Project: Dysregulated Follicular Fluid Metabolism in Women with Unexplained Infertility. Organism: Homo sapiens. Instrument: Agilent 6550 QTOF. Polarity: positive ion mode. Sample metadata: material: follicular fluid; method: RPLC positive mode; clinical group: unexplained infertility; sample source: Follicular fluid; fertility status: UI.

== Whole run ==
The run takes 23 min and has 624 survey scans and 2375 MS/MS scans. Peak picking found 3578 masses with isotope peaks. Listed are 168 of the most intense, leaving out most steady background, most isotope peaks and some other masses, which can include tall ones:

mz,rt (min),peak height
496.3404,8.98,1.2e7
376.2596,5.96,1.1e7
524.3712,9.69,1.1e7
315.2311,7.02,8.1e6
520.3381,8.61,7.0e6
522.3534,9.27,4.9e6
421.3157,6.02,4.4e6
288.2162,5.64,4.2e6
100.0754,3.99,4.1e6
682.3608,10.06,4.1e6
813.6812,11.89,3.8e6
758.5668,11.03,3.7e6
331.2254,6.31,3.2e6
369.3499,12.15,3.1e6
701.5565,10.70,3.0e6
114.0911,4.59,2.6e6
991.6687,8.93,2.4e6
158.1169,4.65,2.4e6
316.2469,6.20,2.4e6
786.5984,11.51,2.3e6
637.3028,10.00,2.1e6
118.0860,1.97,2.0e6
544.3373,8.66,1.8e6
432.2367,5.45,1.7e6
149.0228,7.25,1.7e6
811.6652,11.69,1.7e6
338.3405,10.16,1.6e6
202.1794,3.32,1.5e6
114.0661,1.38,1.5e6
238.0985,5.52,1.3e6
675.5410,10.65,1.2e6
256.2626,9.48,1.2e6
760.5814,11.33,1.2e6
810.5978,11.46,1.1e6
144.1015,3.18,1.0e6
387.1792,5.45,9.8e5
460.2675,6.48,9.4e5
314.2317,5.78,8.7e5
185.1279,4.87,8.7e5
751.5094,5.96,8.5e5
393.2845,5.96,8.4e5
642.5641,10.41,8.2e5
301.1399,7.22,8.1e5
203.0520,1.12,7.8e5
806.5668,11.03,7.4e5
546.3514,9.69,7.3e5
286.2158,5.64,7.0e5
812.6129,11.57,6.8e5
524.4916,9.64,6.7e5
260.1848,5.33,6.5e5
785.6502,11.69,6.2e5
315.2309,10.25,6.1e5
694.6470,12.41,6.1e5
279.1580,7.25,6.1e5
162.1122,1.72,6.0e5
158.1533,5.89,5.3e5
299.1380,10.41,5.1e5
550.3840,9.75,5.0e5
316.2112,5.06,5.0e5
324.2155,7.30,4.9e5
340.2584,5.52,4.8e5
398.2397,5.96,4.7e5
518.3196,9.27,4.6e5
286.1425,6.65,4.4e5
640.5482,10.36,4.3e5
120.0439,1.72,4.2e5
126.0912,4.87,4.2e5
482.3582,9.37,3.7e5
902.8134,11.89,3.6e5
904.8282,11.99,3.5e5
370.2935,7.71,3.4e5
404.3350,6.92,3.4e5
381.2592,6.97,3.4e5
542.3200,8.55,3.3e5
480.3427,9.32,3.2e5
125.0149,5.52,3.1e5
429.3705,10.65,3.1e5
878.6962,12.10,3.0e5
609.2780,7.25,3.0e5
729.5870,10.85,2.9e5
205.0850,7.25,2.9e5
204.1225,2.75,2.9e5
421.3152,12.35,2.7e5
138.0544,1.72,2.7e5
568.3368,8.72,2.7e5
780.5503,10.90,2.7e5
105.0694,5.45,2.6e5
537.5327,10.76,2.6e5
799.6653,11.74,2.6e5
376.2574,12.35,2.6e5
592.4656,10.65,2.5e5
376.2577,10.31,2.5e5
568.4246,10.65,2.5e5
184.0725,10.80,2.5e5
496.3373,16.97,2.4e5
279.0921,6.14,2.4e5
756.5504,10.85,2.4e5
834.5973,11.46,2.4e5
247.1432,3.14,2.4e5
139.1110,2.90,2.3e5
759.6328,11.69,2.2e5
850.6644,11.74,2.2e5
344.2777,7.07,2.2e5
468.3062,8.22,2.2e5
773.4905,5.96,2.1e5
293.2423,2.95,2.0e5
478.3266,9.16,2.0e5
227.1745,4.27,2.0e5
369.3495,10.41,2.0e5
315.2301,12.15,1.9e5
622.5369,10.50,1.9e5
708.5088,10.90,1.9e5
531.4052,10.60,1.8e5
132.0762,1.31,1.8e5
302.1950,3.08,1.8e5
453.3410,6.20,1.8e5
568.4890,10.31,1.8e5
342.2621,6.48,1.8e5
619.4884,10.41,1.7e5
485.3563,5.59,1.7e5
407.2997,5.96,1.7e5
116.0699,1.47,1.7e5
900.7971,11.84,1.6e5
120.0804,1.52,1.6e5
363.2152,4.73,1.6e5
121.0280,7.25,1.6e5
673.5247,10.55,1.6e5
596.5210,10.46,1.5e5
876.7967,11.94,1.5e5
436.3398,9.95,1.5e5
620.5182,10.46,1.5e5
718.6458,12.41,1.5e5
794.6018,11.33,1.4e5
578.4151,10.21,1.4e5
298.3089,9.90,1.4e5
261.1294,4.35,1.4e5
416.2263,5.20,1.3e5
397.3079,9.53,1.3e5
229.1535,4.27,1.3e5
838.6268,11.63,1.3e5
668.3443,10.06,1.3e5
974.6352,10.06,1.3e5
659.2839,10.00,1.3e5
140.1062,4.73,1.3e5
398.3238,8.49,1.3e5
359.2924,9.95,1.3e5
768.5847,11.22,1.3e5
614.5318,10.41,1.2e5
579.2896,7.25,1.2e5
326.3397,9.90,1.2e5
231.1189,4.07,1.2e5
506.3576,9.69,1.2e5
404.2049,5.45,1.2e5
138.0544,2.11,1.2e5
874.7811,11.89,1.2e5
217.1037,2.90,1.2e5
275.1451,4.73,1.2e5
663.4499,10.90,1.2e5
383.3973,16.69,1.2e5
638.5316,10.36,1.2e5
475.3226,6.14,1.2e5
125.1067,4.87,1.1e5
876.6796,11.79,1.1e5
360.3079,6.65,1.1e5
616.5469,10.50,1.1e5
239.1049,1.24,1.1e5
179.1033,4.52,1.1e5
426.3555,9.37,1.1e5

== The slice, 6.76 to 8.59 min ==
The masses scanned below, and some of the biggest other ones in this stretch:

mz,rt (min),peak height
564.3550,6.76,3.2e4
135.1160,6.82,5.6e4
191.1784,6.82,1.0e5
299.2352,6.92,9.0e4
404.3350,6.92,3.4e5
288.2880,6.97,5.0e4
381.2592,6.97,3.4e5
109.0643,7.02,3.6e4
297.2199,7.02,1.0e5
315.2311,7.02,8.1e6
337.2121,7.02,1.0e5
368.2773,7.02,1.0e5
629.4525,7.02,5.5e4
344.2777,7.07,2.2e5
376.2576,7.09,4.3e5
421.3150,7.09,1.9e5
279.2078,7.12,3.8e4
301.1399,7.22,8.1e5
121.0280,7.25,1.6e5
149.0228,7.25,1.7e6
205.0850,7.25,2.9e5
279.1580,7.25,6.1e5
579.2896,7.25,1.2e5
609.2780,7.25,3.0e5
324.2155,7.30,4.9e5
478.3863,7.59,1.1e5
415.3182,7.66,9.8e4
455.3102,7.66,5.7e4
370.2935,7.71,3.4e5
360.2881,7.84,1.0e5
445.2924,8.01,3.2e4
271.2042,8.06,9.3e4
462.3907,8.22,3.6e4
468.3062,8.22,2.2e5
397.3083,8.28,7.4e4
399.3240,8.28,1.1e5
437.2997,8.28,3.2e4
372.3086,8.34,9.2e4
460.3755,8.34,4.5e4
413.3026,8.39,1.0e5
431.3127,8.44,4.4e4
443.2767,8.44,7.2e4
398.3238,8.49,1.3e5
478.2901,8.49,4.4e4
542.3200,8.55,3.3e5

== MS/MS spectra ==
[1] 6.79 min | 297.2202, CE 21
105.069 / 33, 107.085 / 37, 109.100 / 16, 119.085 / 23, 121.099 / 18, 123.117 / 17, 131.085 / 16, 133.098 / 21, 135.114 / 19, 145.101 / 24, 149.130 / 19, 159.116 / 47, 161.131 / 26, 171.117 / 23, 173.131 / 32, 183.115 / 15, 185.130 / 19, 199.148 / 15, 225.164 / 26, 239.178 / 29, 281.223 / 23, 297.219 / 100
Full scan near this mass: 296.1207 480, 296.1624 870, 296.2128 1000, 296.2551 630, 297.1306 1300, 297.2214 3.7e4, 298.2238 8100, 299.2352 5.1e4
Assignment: Composition C21H29O+; not identified further. This scan alone may not settle the call.
Assigned peaks:
  m/z 105.069 C8H9+ loss of C13H20O
  m/z 107.085 C8H11+ loss of C13H18O
  m/z 109.100 C8H13+ loss of C13H16O
  m/z 119.085 C9H11+ loss of C12H18O
  m/z 131.085 C10H11+ loss of C11H18O
  m/z 145.101 C11H13+ loss of C10H16O
  m/z 159.116 C12H15+ loss of C9H14O
  m/z 161.131 C12H17+ loss of C9H12O
  m/z 171.117 C13H15+ loss of C8H14O
  m/z 173.131 C13H17+ loss of C8H12O
  m/z 183.115 C14H15+ loss of C7H14O
  m/z 199.148 C15H19+ loss of C6H10O
  m/z 239.178 C18H23+ loss of C3H6O
  m/z 297.219 C21H29O+ (precursor)

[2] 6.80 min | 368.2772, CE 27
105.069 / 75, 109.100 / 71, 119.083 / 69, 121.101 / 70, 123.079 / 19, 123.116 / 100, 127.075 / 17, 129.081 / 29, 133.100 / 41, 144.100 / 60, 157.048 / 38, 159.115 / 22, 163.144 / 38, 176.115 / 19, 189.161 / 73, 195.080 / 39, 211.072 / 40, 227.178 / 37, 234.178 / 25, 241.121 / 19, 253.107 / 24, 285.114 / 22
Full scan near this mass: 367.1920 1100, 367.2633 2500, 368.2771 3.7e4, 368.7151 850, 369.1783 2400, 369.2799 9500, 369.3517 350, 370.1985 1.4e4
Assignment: Ion formula probably C21H38NO4+.
Assigned peaks:
  m/z 105.069 C8H9+
  m/z 109.100 C8H13+
  m/z 121.101 C9H13+
  m/z 123.116 C9H15+
  m/z 127.075 C7H11O2+
  m/z 133.100 C10H13+
  m/z 144.100 C7H14NO2+
  m/z 157.048 C7H9O4+
  m/z 159.115 C12H15+

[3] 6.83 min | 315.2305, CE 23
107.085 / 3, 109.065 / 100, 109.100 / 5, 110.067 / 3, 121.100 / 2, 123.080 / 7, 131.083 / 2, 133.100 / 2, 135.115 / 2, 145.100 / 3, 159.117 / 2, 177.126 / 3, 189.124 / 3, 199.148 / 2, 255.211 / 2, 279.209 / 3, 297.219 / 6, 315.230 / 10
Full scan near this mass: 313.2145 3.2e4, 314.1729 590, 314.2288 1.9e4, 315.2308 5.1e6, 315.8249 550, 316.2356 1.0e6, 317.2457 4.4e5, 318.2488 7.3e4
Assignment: Tentatively progesterone, CC(=O)C1CCC2C3CCC4=CC(=O)CCC4(C)C3CCC12C (C21H30O2, [M+H]+). Class: Steroids and steroid derivatives.
Assigned peaks:
  m/z 109.065 C7H9O+
  m/z 109.100 C8H13+
  m/z 123.080 C8H11O+ loss of C13H20O
  m/z 297.219 C21H29O+ loss of H2O
  m/z 315.230 C21H31O2+ (precursor)
Chance of each structure for C21H30O2 [M+H]+:
  progesterone, CC(=O)C1CCC2C3CCC4=CC(=O)CCC4(C)C3CCC12C, p=0.59
  C=C1CCC(O)CC1=CC=C1CCCC2(C)C(C(C)=O)CCC12, p=0.08
  CC(=O)C1CCC2C1CCC1(C)C2CCC2=CC(=O)CCC21C, p=0.07
  CC(C)C12CCC3C(CCC4=CC(=O)CCC43C)C1CCC2=O, p=0.04
  not listed, p=0.22

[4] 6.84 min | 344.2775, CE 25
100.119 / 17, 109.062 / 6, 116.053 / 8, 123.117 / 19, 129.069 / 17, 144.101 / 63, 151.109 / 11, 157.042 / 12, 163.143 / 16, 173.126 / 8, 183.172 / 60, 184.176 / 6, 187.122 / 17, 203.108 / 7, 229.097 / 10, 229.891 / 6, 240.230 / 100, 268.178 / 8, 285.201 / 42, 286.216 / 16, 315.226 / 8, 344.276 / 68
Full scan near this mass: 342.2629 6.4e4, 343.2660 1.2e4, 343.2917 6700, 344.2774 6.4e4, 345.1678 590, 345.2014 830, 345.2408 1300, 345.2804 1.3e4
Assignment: Composition C19H38NO4+; not identified further. Class: Fatty Acyls.
Assigned peaks:
  m/z 123.117 C9H15+
  m/z 129.069 C10H9+
  m/z 144.101 C7H14NO2+
  m/z 240.230 C15H30NO+ loss of C4H8O3
  m/z 344.276 C19H38NO4+ (precursor)

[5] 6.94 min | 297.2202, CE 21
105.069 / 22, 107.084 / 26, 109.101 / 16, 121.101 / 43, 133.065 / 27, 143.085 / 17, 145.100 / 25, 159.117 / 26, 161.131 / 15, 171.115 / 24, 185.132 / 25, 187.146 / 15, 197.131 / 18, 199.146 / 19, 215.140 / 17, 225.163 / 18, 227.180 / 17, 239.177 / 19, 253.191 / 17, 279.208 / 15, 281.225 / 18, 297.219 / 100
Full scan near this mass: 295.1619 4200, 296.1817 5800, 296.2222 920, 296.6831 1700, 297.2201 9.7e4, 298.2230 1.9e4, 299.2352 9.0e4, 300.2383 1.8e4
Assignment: Composition C21H29O+; not identified further.
Assigned peaks:
  m/z 105.069 C8H9+ loss of C13H20O
  m/z 107.084 C8H11+ loss of C13H18O
  m/z 109.101 C8H13+ loss of C13H16O
  m/z 121.101 C9H13+ loss of C12H16O
  m/z 133.065 C9H9O+ loss of C12H20
  m/z 143.085 C11H11+ loss of C10H18O
  m/z 145.100 C11H13+ loss of C10H16O
  m/z 161.131 C12H17+ loss of C9H12O
  m/z 171.115 C13H15+ loss of C8H14O
  m/z 185.132 C14H17+ loss of C7H12O
  m/z 197.131 C15H17+ loss of C6H12O
  m/z 225.163 C17H21+ loss of C4H8O
  m/z 297.219 C21H29O+ (precursor)

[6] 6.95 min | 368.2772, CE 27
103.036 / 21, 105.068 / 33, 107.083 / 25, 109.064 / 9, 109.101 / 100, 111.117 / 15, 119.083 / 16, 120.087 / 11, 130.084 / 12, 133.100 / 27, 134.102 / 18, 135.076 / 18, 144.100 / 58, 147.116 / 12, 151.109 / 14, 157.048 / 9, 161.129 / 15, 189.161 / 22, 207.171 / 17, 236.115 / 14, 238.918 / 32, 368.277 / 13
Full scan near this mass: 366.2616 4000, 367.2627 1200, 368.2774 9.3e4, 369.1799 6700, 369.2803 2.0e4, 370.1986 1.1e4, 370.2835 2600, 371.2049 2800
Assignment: Composition C21H38NO4+; not identified further. This scan alone may not settle the call. Much of the strong signal is not assigned to this ion.

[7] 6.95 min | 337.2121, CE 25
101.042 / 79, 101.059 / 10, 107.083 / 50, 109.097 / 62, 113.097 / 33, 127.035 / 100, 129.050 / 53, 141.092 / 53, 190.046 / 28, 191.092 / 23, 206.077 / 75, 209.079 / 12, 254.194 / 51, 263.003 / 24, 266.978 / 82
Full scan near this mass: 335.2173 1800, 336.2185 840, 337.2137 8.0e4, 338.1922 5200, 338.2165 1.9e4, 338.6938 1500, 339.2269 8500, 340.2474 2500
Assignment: Comes out with scan 3, and the two masses fit one molecule, C21H30O2, as [M+H]+ there and [M+Na]+ here. That would make the ion C21H30NaO2+.

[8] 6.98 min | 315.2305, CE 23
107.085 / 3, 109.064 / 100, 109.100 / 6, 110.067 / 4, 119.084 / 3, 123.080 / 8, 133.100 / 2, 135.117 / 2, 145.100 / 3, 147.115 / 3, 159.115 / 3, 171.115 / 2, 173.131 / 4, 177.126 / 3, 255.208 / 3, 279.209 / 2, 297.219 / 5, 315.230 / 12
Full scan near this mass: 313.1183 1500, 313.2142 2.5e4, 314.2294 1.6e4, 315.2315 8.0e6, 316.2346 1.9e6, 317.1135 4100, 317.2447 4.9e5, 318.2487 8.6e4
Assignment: Composition C21H31O2+; not identified further. Class: Steroids and steroid derivatives.
Assigned peaks:
  m/z 109.064 C7H9O+
  m/z 109.100 C8H13+
  m/z 123.080 C8H11O+ loss of C13H20O
  m/z 297.219 C21H29O+ loss of H2O
  m/z 315.230 C21H31O2+ (precursor)

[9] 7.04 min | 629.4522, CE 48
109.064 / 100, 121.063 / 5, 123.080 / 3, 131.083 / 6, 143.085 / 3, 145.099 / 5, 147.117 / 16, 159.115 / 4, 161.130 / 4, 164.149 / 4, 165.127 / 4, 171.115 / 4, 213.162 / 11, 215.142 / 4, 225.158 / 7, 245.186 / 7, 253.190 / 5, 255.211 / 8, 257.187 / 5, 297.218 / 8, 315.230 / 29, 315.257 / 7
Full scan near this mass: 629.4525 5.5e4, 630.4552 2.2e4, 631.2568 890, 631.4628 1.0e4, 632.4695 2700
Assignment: Composition C42H61O4+; not identified further. This scan alone may not settle the call.
Assigned peaks:
  m/z 109.064 C7H9O+
  m/z 159.115 C12H15+
  m/z 165.127 C11H17O+
  m/z 213.162 C16H21+
  m/z 257.187 C18H25O+
  m/z 315.230 C21H31O2+

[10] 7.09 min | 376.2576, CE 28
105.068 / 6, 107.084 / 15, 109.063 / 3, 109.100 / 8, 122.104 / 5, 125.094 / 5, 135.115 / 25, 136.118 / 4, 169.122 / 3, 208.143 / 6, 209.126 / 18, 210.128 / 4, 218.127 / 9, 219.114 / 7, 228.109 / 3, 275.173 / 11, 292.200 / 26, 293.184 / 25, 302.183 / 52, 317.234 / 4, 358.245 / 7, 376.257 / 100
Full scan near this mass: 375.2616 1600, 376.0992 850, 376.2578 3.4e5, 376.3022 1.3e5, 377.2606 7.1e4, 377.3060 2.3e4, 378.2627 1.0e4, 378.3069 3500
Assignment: Ion formula probably C21H34N3O3+.
Assigned peaks:
  m/z 105.068 C8H9+
  m/z 109.063 C7H9O+
  m/z 109.100 C8H13+
  m/z 135.115 C10H15+
  m/z 169.122 C10H17O2+
  m/z 208.143 C11H18N3O+ loss of C10H16O2
  m/z 209.126 C11H17N2O2+ loss of C10H17NO
  m/z 218.127 C12H16N3O+ loss of C9H18O2
  m/z 275.173 C16H23N2O2+ loss of C5H11NO
  m/z 292.200 C16H26N3O2+ loss of C5H8O
  m/z 293.184 C16H25N2O3+ loss of C5H9N
  m/z 302.183 C17H24N3O2+ loss of C4H10O
  m/z 358.245 C21H32N3O2+ loss of H2O
  m/z 376.257 C21H34N3O3+ (precursor)

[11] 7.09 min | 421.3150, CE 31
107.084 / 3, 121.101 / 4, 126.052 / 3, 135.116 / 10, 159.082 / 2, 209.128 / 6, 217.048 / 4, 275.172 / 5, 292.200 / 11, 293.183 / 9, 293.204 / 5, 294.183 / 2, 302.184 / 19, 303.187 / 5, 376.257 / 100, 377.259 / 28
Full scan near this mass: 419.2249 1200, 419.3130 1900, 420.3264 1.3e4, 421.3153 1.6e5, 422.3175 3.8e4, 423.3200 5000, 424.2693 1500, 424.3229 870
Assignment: Losses from the precursor: C2H7N to 376.257. Fragments with one fitting formula: 135.116 C10H15+. Formula candidates: C23H41N4O3+ 0.43. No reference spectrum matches.

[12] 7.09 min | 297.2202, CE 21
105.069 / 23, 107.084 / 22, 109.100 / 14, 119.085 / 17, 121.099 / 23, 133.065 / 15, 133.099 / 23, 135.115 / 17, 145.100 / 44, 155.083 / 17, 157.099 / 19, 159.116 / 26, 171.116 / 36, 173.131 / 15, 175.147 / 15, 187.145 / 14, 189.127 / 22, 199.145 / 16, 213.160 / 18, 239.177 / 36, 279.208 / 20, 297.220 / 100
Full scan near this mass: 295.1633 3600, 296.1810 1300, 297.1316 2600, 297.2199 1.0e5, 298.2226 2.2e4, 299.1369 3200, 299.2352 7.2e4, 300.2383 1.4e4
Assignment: Composition C21H29O+; not identified further.
Assigned peaks:
  m/z 105.069 C8H9+ loss of C13H20O
  m/z 107.084 C8H11+ loss of C13H18O
  m/z 109.100 C8H13+ loss of C13H16O
  m/z 119.085 C9H11+ loss of C12H18O
  m/z 133.065 C9H9O+ loss of C12H20
  m/z 135.115 C10H15+ loss of C11H14O
  m/z 145.100 C11H13+ loss of C10H16O
  m/z 159.116 C12H15+ loss of C9H14O
  m/z 171.116 C13H15+ loss of C8H14O
  m/z 173.131 C13H17+ loss of C8H12O
  m/z 175.147 C13H19+ loss of C8H10O
  m/z 189.127 C13H17O+ loss of C8H12
  m/z 239.177 C18H23+ loss of C3H6O
  m/z 279.208 C21H27+ loss of H2O
  m/z 297.220 C21H29O+ (precursor)

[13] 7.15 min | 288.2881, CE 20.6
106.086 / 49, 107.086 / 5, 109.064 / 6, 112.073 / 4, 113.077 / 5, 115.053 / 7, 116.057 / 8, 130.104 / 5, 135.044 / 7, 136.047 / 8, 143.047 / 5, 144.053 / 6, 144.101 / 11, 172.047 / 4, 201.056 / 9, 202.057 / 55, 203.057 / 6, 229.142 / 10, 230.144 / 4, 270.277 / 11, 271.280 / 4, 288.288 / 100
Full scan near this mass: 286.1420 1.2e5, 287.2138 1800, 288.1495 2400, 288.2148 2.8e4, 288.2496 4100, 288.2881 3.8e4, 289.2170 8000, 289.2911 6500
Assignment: Ion formula probably C17H38NO2+.

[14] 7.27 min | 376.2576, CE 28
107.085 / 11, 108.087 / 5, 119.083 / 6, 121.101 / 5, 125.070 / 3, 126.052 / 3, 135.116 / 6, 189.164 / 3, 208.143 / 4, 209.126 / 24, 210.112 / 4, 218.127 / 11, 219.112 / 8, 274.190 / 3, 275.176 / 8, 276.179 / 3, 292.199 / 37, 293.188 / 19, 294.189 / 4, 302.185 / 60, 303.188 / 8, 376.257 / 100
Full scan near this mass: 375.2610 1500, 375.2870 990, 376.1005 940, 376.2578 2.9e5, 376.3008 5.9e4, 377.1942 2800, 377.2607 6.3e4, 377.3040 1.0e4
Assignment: C21H34N3O3+; most likely C21H33N3O3 as [M+H]+. No structure assigned. Class: Benzene and substituted derivatives.
Assigned peaks:
  m/z 107.085 C8H11+
  m/z 121.101 C9H13+
  m/z 125.070 C6H9N2O+
  m/z 135.116 C10H15+
  m/z 208.143 C11H18N3O+ loss of C10H16O2
  m/z 218.127 C12H16N3O+ loss of C9H18O2
  m/z 219.112 C12H15N2O2+ loss of C9H19NO
  m/z 274.190 C16H24N3O+ loss of C5H10O2
  m/z 302.185 C17H24N3O2+ loss of C4H10O
  m/z 376.257 C21H34N3O3+ (precursor)
Chance of each structure for C21H33N3O3 [M+H]+:
  CC(C)(C)C(=O)Nc1cc(NC(=O)C(C)(C)C)cc(NC(=O)C(C)(C)C)c1, p=0.62
  not listed, p=0.38

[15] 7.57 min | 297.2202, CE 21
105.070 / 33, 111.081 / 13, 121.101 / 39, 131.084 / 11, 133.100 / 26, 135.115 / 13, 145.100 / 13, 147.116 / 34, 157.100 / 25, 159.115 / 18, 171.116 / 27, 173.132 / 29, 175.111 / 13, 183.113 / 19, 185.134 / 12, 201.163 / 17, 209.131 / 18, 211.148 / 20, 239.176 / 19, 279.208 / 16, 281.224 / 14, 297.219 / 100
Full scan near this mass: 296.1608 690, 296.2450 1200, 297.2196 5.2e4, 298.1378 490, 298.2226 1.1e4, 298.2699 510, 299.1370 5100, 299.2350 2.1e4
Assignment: Composition C21H29O+; not identified further.
Assigned peaks:
  m/z 105.070 C8H9+ loss of C13H20O
  m/z 121.101 C9H13+ loss of C12H16O
  m/z 131.084 C10H11+ loss of C11H18O
  m/z 133.100 C10H13+ loss of C11H16O
  m/z 135.115 C10H15+ loss of C11H14O
  m/z 145.100 C11H13+ loss of C10H16O
  m/z 147.116 C11H15+ loss of C10H14O
  m/z 157.100 C12H13+ loss of C9H16O
  m/z 171.116 C13H15+ loss of C8H14O
  m/z 173.132 C13H17+ loss of C8H12O
  m/z 175.111 C12H15O+ loss of C9H14
  m/z 201.163 C15H21+ loss of C6H8O
  m/z 209.131 C16H17+ loss of C5H12O
  m/z 211.148 C16H19+ loss of C5H10O
  m/z 279.208 C21H27+ loss of H2O
  m/z 297.219 C21H29O+ (precursor)
Chance of each structure:
  16-Dehydropregnenolone, CC(=O)C1=CCC2C3CC=C4CC(O)CCC4(C)C3CCC12C as [M+H-H2O]+, p=0.26
  C#CC1CCC2(C)C(=CCC3C4CCC(=O)C4(C)CCC32)C1 as [M+H]+, p=0.04
  CC=C1CCC2C3CC=C4C=CCCC4(C)C3C(=O)CC12C as [M+H]+, p=0.03
  not listed, p=0.67

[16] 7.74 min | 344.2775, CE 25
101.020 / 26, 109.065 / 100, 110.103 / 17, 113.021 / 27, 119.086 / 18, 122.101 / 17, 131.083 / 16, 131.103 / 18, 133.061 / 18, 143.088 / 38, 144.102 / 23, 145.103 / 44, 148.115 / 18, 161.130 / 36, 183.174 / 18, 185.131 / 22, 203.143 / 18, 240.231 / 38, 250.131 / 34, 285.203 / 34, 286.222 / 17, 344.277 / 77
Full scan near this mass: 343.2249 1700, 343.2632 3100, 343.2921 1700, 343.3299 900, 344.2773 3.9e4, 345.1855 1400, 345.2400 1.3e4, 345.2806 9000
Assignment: Ion formula probably C19H38NO4+. Much of the strong signal is not assigned to this ion.

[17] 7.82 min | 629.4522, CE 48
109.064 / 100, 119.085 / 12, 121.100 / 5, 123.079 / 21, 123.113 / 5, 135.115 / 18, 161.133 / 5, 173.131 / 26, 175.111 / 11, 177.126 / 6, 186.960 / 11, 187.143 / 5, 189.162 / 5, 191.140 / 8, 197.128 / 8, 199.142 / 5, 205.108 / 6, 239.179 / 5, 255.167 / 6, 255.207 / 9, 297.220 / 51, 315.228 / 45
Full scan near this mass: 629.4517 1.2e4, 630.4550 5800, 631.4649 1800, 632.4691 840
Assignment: Composition C42H61O4+; not identified further. Class: Steroids and steroid derivatives.
Assigned peaks:
  m/z 109.064 C7H9O+
  m/z 119.085 C9H11+
  m/z 121.100 C9H13+
  m/z 123.079 C8H11O+
  m/z 173.131 C13H17+
  m/z 175.111 C12H15O+
  m/z 177.126 C12H17O+
  m/z 239.179 C18H23+
  m/z 297.220 C21H29O+

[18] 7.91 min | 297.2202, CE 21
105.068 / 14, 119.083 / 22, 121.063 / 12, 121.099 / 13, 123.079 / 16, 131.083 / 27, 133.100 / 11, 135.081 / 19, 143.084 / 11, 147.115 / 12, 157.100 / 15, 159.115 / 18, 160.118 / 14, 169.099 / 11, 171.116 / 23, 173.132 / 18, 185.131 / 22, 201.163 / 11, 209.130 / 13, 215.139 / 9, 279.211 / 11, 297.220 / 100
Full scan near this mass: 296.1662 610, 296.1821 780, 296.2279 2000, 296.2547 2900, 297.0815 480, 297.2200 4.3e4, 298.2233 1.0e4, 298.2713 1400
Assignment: Elutes with scan 17, which has this ion among its fragments, so it may be a piece formed before the scan. Without that clue: Composition C21H29O+; not identified further. This scan alone may not settle the call.

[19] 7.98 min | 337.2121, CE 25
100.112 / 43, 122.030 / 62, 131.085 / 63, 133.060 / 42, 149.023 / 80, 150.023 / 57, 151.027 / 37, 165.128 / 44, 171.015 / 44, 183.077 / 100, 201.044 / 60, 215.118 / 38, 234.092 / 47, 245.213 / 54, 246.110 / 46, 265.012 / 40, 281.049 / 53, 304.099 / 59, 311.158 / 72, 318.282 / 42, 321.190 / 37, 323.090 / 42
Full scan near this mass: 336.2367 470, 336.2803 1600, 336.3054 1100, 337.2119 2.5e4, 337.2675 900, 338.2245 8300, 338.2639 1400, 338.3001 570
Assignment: This mass peaks at the same time as that of scan 3, and the two masses fit one molecule, C21H30O2, as [M+H]+ there and [M+Na]+ here. That would make the ion C21H30NaO2+.

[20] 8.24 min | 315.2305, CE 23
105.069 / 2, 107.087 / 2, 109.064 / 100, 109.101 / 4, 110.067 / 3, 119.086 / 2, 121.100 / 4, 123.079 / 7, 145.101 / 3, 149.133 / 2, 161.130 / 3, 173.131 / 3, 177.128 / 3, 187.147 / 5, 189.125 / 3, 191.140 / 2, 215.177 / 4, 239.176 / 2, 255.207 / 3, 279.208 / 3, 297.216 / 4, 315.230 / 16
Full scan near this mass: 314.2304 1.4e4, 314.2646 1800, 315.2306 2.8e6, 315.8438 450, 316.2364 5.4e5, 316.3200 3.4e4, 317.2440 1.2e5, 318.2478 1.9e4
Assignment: Likely progesterone, CC(=O)C1CCC2C3CCC4=CC(=O)CCC4(C)C3CCC12C or a close isomer (C21H30O2, [M+H]+). Class: Steroids and steroid derivatives.
Assigned peaks:
  m/z 109.064 C7H9O+
  m/z 123.079 C8H11O+ loss of C13H20O
  m/z 187.147 C14H19+ loss of C7H12O2
  m/z 215.177 C16H23+ loss of C5H8O2
  m/z 315.230 C21H31O2+ (precursor)
Chance of each structure for C21H30O2 [M+H]+:
  progesterone, CC(=O)C1CCC2C3CCC4=CC(=O)CCC4(C)C3CCC12C, p=0.29
  C=C1CCC(O)CC1=CC=C1CCCC2(C)C(C(C)=O)CCC12, p=0.08
  CC(=O)C1CCC2C1CCC1(C)C2CCC2=CC(=O)CCC21C, p=0.07
  CC(C)C12CCC3C(CCC4=CC(=O)CCC43C)C1CCC2=O, p=0.04
  not listed, p=0.52

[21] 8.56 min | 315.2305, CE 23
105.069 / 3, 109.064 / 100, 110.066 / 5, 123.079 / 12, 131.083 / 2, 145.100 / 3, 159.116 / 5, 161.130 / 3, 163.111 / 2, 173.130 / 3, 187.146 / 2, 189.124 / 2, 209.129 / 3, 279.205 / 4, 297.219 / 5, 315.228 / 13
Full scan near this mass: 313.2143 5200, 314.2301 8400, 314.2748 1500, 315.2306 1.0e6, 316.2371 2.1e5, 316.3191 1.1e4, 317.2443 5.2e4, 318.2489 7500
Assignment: Tentatively progesterone, CC(=O)C1CCC2C3CCC4=CC(=O)CCC4(C)C3CCC12C (C21H30O2, [M+H]+). Class: Steroids and steroid derivatives.
Assigned peaks:
  m/z 109.064 C7H9O+
  m/z 123.079 C8H11O+ loss of C13H20O
  m/z 159.116 C12H15+ loss of C9H16O2
  m/z 297.219 C21H29O+ loss of H2O
  m/z 315.228 C21H31O2+ (precursor)
Chance of each structure for C21H30O2 [M+H]+:
  progesterone, CC(=O)C1CCC2C3CCC4=CC(=O)CCC4(C)C3CCC12C, p=0.59
  C=C1CCC(O)CC1=CC=C1CCCC2(C)C(C(C)=O)CCC12, p=0.08
  CC(=O)C1CCC2C1CCC1(C)C2CCC2=CC(=O)CCC21C, p=0.07
  CC(C)C12CCC3C(CCC4=CC(=O)CCC43C)C1CCC2=O, p=0.04
  not listed, p=0.22

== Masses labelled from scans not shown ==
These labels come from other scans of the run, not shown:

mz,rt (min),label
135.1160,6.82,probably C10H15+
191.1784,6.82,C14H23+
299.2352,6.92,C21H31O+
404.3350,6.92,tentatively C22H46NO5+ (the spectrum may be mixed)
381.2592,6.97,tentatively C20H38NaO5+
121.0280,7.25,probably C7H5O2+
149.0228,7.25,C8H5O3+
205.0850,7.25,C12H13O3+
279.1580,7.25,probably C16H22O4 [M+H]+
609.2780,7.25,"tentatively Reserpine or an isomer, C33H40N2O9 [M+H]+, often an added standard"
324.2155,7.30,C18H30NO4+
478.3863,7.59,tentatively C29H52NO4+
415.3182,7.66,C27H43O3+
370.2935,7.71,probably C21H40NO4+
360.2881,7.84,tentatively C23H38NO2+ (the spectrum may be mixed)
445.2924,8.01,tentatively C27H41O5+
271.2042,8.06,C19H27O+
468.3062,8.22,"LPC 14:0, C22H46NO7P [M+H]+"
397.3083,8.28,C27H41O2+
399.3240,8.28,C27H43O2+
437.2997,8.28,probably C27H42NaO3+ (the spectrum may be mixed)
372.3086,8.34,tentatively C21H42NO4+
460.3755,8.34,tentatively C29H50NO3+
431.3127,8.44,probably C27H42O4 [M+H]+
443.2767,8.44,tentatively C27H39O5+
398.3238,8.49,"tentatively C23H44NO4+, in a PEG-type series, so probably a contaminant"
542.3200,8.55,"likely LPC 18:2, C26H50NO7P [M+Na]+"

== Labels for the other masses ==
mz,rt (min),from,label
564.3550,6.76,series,"probably an ethoxylated polymer, in a series with steps of C2H4O"
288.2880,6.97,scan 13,tentatively C17H38NO2+
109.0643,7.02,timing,probably an in-source fragment of the molecule that gives 315.2311 (likely progesterone or an isomer)
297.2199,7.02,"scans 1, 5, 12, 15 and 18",probably C21H29O+
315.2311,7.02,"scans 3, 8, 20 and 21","likely progesterone or an isomer, C21H30O2 [M+H]+"
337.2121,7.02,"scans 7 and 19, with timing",probably [M+Na]+ of the molecule that gives 315.2311 (likely progesterone or an isomer)
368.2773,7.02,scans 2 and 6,tentatively C21H38NO4+
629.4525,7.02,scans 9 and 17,probably C42H61O4+
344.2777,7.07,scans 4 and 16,C19H38NO4+
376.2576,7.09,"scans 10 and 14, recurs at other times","probably C21H33N3O3 [M+H]+ (perhaps background, or a peak's tail)"
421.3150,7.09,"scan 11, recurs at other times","unassigned (perhaps background, or a peak's tail)"
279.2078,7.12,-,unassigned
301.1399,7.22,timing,probably [M+Na]+ of the molecule that gives 279.1580 (C16H22O4)
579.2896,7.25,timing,probably [2M+Na]+ of the molecule that gives 279.1580 (C16H22O4)
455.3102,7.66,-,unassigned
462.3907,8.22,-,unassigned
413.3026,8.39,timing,probably [M+H-H2O]+ of the molecule that gives 431.3127 (C27H42O4)
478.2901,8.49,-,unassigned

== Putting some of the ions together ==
- At 7.02 min, 3 masses probably come from one molecule, likely progesterone or an isomer (C21H30O2): 315.2311 [M+H]+, 337.2121 [M+Na]+ and 109.0643 fragment.
- At 7.25 min, 3 masses probably come from one molecule, C16H22O4: 279.1580 [M+H]+, 301.1399 [M+Na]+ and 579.2896 [2M+Na]+.
- At 8.44 min, 2 masses probably come from one molecule, C27H42O4: 431.3127 [M+H]+ and 413.3026 [M+H-H2O]+.